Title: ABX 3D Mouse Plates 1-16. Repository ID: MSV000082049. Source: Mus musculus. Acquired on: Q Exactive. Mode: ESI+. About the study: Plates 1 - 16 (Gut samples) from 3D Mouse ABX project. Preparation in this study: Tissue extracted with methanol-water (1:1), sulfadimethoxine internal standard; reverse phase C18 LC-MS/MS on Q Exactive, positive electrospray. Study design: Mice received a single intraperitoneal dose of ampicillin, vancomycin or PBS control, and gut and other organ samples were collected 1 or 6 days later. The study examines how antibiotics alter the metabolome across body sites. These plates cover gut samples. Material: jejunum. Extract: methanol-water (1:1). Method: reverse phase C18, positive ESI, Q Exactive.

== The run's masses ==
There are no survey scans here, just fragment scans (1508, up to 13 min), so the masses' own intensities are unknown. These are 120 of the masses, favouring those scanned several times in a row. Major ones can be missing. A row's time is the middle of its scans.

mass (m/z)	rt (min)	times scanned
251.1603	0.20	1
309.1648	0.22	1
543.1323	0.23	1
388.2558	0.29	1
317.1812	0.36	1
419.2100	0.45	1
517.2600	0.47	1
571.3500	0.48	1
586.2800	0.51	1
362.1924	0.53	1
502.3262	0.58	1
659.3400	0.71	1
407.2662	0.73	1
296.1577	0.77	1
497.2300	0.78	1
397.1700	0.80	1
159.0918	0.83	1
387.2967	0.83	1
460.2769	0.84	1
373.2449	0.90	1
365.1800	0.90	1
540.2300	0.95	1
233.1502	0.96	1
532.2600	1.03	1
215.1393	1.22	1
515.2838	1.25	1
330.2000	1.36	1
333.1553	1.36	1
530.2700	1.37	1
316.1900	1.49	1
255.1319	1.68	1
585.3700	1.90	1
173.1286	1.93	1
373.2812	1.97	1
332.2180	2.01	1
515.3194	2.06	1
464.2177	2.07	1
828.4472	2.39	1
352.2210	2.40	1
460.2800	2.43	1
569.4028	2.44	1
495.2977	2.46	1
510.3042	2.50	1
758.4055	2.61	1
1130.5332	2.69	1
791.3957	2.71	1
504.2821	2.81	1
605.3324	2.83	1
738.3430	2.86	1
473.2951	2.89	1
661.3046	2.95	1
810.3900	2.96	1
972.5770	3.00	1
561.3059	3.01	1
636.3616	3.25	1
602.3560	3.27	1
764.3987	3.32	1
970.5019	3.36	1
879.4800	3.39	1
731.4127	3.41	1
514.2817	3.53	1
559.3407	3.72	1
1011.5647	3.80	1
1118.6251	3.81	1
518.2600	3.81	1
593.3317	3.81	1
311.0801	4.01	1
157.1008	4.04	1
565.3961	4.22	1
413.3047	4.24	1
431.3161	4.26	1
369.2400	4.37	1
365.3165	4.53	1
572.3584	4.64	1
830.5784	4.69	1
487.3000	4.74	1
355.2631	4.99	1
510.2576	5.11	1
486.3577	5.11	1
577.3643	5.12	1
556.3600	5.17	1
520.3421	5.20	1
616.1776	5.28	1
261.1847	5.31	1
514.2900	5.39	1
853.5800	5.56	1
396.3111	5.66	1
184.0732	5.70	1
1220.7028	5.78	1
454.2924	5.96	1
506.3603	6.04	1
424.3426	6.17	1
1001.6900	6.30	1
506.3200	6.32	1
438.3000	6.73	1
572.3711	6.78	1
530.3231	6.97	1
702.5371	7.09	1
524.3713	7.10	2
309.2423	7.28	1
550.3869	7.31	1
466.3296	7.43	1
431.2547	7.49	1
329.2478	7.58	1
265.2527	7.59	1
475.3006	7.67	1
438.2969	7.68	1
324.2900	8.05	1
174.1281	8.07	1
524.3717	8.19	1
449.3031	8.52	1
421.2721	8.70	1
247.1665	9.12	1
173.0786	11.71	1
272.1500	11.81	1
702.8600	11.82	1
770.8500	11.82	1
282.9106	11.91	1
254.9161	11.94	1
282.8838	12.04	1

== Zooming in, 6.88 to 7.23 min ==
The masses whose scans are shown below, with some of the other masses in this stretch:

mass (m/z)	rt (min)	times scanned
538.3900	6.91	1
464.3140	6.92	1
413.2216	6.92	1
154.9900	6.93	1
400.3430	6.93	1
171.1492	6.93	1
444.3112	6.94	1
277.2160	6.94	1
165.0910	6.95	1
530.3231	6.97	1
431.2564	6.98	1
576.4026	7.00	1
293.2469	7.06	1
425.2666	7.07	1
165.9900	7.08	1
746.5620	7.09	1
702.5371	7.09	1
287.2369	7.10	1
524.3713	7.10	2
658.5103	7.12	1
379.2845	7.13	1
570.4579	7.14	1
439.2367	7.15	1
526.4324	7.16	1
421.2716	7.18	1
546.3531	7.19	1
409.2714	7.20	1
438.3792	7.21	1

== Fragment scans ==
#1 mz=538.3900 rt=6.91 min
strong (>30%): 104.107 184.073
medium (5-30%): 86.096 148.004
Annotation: A weak lead: LPC 19:0, C27H56NO7P, [M+H]+. (p = 0.54).
Annotated peaks:
  86.096 C5H12N+
  104.107 C5H14NO+
  184.073 C5H15NO4P+

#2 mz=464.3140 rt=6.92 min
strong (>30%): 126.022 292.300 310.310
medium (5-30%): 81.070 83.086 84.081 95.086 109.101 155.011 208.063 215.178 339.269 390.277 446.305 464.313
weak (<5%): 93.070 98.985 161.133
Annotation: Probably LPE O-18:2, C23H46NO6P, as [M+H]+. (p = 0.85).
Annotated peaks:
  81.070 C6H9+
  83.086 C6H11+
  84.081 C5H10N+
  93.070 C7H9+
  95.086 C7H11+
  98.985 H4O4P+
  109.101 C8H13+
  155.011 C3H8O5P+
  161.133 C12H17+
  292.300 C20H38N+ (loss of C3H9O6P)
  310.310 C20H40NO+ (loss of C3H7O5P)
  390.277 C20H41NO4P+ (loss of C3H6O2)
  446.305 C23H45NO5P+ (loss of H2O)
  464.313 C23H47NO6P+ (precursor)

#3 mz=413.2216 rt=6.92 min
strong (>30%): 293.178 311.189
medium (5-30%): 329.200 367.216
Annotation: Precursor loses CH2O2 to 367.216. Formula candidates: C19H33N4O4S+, score 0.30. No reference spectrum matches.

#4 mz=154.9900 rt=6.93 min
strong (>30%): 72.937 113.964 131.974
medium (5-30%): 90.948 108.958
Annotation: Likely inorganic or metal-containing ion. (p = 0.80)

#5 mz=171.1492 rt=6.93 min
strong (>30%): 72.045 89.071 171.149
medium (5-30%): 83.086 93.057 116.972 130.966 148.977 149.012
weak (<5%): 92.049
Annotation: [M+H]+ of C9H18N2O; best candidate, uncertain: 3-Cyclohexyl-1,1-dimethylurea, CN(C)C(=O)NC1CCCCC1. (p = 0.58).
Annotated peaks:
  72.045 C3H6NO+ (loss of C6H13N)
  83.086 C6H11+ (loss of C3H8N2O)
  89.071 C3H9N2O+ (loss of C6H10)
  92.049 C6H6N+
  171.149 C9H19N2O+ (precursor)
Candidates for C9H18N2O [M+H]+, with the chance of each:
  3-Cyclohexyl-1,1-dimethylurea, CN(C)C(=O)NC1CCCCC1, p=58%
  not listed, p=42%

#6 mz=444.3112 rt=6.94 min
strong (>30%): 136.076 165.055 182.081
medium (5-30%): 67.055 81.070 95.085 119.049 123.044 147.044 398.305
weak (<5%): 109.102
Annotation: A weak lead: FA 18:2 amide of tyrosine, C27H41NO4, [M+H]+. (p = 0.60).
Annotated peaks:
  67.055 C5H7+
  81.070 C6H9+
  95.085 C7H11+
  109.102 C8H13+
  119.049 C8H7O+
  123.044 C7H7O2+
  136.076 C8H10NO+
  147.044 C9H7O2+
  165.055 C9H9O3+
  182.081 C9H12NO3+
  398.305 C26H40NO2+ (loss of CH2O2)

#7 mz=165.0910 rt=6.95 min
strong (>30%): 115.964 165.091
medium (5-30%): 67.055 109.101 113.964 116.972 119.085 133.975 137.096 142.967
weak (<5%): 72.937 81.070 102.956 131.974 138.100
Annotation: Likely formula C10H12O2 ([M+H]+, ion C10H13O2+).

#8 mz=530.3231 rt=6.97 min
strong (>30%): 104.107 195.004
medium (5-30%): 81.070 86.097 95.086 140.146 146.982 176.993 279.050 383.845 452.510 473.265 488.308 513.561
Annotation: Probably LPC 17:1, C25H50NO7P, as [M+Na]+. (p = 0.73).
Annotated peaks:
  81.070 C6H9+
  86.097 C5H12N+
  95.086 C7H11+
  104.107 C5H14NO+
  146.982 C2H5NaO4P+
  176.993 C3H7NaO5P+
  195.004 C3H9NaO6P+
  473.265 C22H43NaO7P+ (loss of C3H7N)

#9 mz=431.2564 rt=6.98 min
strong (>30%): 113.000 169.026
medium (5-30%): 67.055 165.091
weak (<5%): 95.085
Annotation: Formula candidates: C22H40O6P+, score 0.60. If right, neutral C22H39O6P, [M+H]+. If C22H40O6P+: peaks explained: 169.026 C4H10O5P+, 165.091 C10H13O2+, 113.000 CH6O4P+, 95.085 C7H11+, 67.055 C5H7+. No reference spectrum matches.

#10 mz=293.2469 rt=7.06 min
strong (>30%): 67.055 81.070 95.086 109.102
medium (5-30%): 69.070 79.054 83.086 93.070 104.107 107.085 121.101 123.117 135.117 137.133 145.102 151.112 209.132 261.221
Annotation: A weak lead: FA 18:3 methyl ester, C19H32O2, [M+H]+. (p = 0.54).
Annotated peaks:
  67.055 C5H7+
  69.070 C5H9+
  79.054 C6H7+
  81.070 C6H9+
  83.086 C6H11+
  93.070 C7H9+
  95.086 C7H11+ (loss of C12H22O2)
  107.085 C8H11+ (loss of C11H22O2)
  109.102 C8H13+ (loss of C11H20O2)
  121.101 C9H13+ (loss of C10H20O2)
  123.117 C9H15+ (loss of C10H18O2)
  135.117 C10H15+ (loss of C9H18O2)
  137.133 C10H17+ (loss of C9H16O2)
  145.102 C11H13+
  151.112 C10H15O+ (loss of C9H18O)
  261.221 C18H29O+ (loss of CH4O)

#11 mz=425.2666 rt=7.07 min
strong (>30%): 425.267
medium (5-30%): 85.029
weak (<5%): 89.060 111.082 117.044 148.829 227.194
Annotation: Tentative composition C20H42O7P+. This scan alone may not settle the call. (p = 0.70).
Annotated peaks:
  85.029 C4H5O2+
  89.060 C4H9O2+
  425.267 C20H42O7P+ (precursor)
Candidates, with the chance of each:
  CCCCCCCCCCCCOCCOCCOCCOCCOP(=O)(O)O as [M+H-H2O]+, p=15%
  2-(2-phosphonooxyethoxy)ethyl hexadecanoate, CCCCCCCCCCCCCCCC(=O)OCCOCCOP(=O)(O)O as [M+H]+, p=3%
  not listed, p=82%

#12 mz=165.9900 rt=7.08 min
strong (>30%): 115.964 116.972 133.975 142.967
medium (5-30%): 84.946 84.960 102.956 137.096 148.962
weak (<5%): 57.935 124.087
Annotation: Likely inorganic or metal-containing ion. (p = 0.80)

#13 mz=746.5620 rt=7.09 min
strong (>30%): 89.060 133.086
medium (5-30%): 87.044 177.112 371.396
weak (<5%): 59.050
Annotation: Likely formula C37H76O13 ([M+NH4]+, ion C37H80NO13+). (p = 0.89). Likely class: Organooxygen compounds.
Annotated peaks:
  59.050 C3H7O+
  87.044 C4H7O2+
  89.060 C4H9O2+
  133.086 C6H13O3+
  177.112 C8H17O4+
Candidates for C37H76O13 [M+NH4]+, with the chance of each:
  CCCCCCCCCCCCCOCCOCCOCCOCCOCCOCCOCCOCCOCCOCCOCCOCCO, p=46%
  CC(C)CCCCCCCCCCOCCOCCOCCOCCOCCOCCOCCOCCOCCOCCOCCOCCO, p=4%
  not listed, p=50%

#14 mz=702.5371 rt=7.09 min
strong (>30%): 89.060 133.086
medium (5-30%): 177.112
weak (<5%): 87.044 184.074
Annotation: Likely formula C35H72O12 ([M+NH4]+, ion C35H76NO12+). (p = 0.84). Likely class: Organooxygen compounds.
Annotated peaks:
  87.044 C4H7O2+
  89.060 C4H9O2+
  133.086 C6H13O3+
  177.112 C8H17O4+
Candidates for C35H72O12 [M+NH4]+, with the chance of each:
  CCCCCCCCCCCCCOCCOCCOCCOCCOCCOCCOCCOCCOCCOCCOCCO, p=46%
  CC(C)CCCCCCCCCCOCCOCCOCCOCCOCCOCCOCCOCCOCCOCCOCCO, p=4%
  not listed, p=50%

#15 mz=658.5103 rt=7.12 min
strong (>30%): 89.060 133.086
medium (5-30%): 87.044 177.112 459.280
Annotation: Likely formula C33H68O11 ([M+NH4]+, ion C33H72NO11+). (p = 0.78). Likely class: Organooxygen compounds.
Annotated peaks:
  87.044 C4H7O2+
  89.060 C4H9O2+
  133.086 C6H13O3+
  177.112 C8H17O4+
  459.280 C20H43O11+ (loss of C13H29N)
Candidates for C33H68O11 [M+NH4]+, with the chance of each:
  C13-Alcohol-10-ethoxylate, CCCCCCCCCCCCCOCCOCCOCCOCCOCCOCCOCCOCCOCCOCCO, p=23%
  CCCCCCCCCCCC(C)OCCOCCOCCOCCOCCOCCOCCOCCOCCOCCO, p=20%
  CC(C)CCCCCCCCCCOCCOCCOCCOCCOCCOCCOCCOCCOCCOCCO, p=5%
  not listed, p=52%

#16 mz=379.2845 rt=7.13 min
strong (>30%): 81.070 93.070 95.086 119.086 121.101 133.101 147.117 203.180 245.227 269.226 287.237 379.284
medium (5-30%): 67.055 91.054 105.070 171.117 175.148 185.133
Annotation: Likely formula C23H38O4 ([M+H]+, ion C23H39O4+). (p = 0.99). Likely class: Glycerolipids.
Annotated peaks:
  67.055 C5H7+
  81.070 C6H9+
  91.054 C7H7+
  93.070 C7H9+
  95.086 C7H11+
  105.070 C8H9+
  119.086 C9H11+
  121.101 C9H13+
  133.101 C10H13+
  147.117 C11H15+
  171.117 C13H15+
  175.148 C13H19+
  185.133 C14H17+
  203.180 C15H23+ (loss of C8H16O4)
  245.227 C18H29+ (loss of C5H10O4)
  269.226 C20H29+
  287.237 C20H31O+ (loss of C3H8O3)
  379.284 C23H39O4+ (precursor)

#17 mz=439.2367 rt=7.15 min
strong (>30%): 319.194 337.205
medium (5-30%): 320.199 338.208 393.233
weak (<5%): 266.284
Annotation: Precursor loses CH2O2 to 393.233. Formula candidates: C20H41O6P2+, score 0.21; C21H35N4O4S+, score 0.09. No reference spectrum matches.

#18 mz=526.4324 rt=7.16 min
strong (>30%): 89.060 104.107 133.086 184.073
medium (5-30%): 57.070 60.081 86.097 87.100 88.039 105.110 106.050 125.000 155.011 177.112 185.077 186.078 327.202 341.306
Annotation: Fragments with one fitting formula: 133.086 C6H13O3+, 106.050 C3H8NO3+, 104.107 C5H14NO+, 89.060 C4H9O2+, 88.039 C3H6NO2+, 86.097 C5H12N+, 60.081 C3H10N+, 57.070 C4H9+. Commonly read as 133.086 (polyethylene glycol unit), 104.107 (choline), 89.060 (polyethylene glycol unit), though other structures fit. No confident formula. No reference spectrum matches.

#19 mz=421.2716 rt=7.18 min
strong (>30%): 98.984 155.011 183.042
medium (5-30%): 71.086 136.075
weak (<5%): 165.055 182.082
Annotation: Tentative composition C21H42O6P+. Another ion of the same compound would help confirm this. (p = 0.69).
Annotated peaks:
  71.086 C5H11+
  98.984 H4O4P+
  155.011 C3H8O5P+
  165.055 C9H9O3+
  183.042 C5H12O5P+

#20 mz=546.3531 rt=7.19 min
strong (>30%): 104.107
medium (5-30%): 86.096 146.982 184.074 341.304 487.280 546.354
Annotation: Likely formula C26H54NO7P ([M+Na]+, ion C26H54NNaO7P+). (p = 0.98). Likely class: Glycerophospholipids.
Annotated peaks:
  86.096 C5H12N+
  104.107 C5H14NO+
  146.982 C2H5NaO4P+
  341.304 C21H41O3+
  487.280 C23H45NaO7P+ (loss of C3H9N)
  546.354 C26H54NNaO7P+ (precursor)

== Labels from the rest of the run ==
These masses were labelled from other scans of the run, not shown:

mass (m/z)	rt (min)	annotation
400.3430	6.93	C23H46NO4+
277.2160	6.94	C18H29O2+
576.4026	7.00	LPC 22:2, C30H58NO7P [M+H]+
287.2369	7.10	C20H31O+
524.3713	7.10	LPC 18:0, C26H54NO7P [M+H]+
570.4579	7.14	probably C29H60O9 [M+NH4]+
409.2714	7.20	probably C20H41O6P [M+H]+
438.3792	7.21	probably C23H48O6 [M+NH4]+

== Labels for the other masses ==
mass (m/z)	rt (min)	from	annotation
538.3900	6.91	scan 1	tentatively LPC 19:0, C27H56NO7P [M+H]+
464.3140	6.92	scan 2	likely LPE O-18:2, C23H46NO6P [M+H]+
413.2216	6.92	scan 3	unknown
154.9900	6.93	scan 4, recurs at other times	probably an inorganic or metal-containing ion (perhaps background, or a peak's tail)
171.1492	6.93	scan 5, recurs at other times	tentatively 3-Cyclohexyl-1,1-dimethylurea, C9H18N2O [M+H]+ (perhaps background, or a peak's tail)
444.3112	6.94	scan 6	tentatively FA 18:2 amide of tyrosine, C27H41NO4 [M+H]+
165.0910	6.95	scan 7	probably C10H12O2 [M+H]+
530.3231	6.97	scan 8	likely LPC 17:1, C25H50NO7P [M+Na]+, often an added standard
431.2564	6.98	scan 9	unknown
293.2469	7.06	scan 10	tentatively FA 18:3 methyl ester, C19H32O2 [M+H]+
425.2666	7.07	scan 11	tentatively C20H42O7P+
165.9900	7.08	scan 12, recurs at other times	probably an inorganic or metal-containing ion (perhaps background, or a peak's tail)
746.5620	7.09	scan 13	probably C37H76O13 [M+NH4]+
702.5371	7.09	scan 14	probably C35H72O12 [M+NH4]+
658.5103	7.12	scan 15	probably C33H68O11 [M+NH4]+
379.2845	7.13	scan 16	probably C23H38O4 [M+H]+
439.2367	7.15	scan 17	unknown
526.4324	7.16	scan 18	unknown
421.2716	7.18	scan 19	tentatively C21H42O6P+
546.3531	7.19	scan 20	probably C26H54NO7P [M+Na]+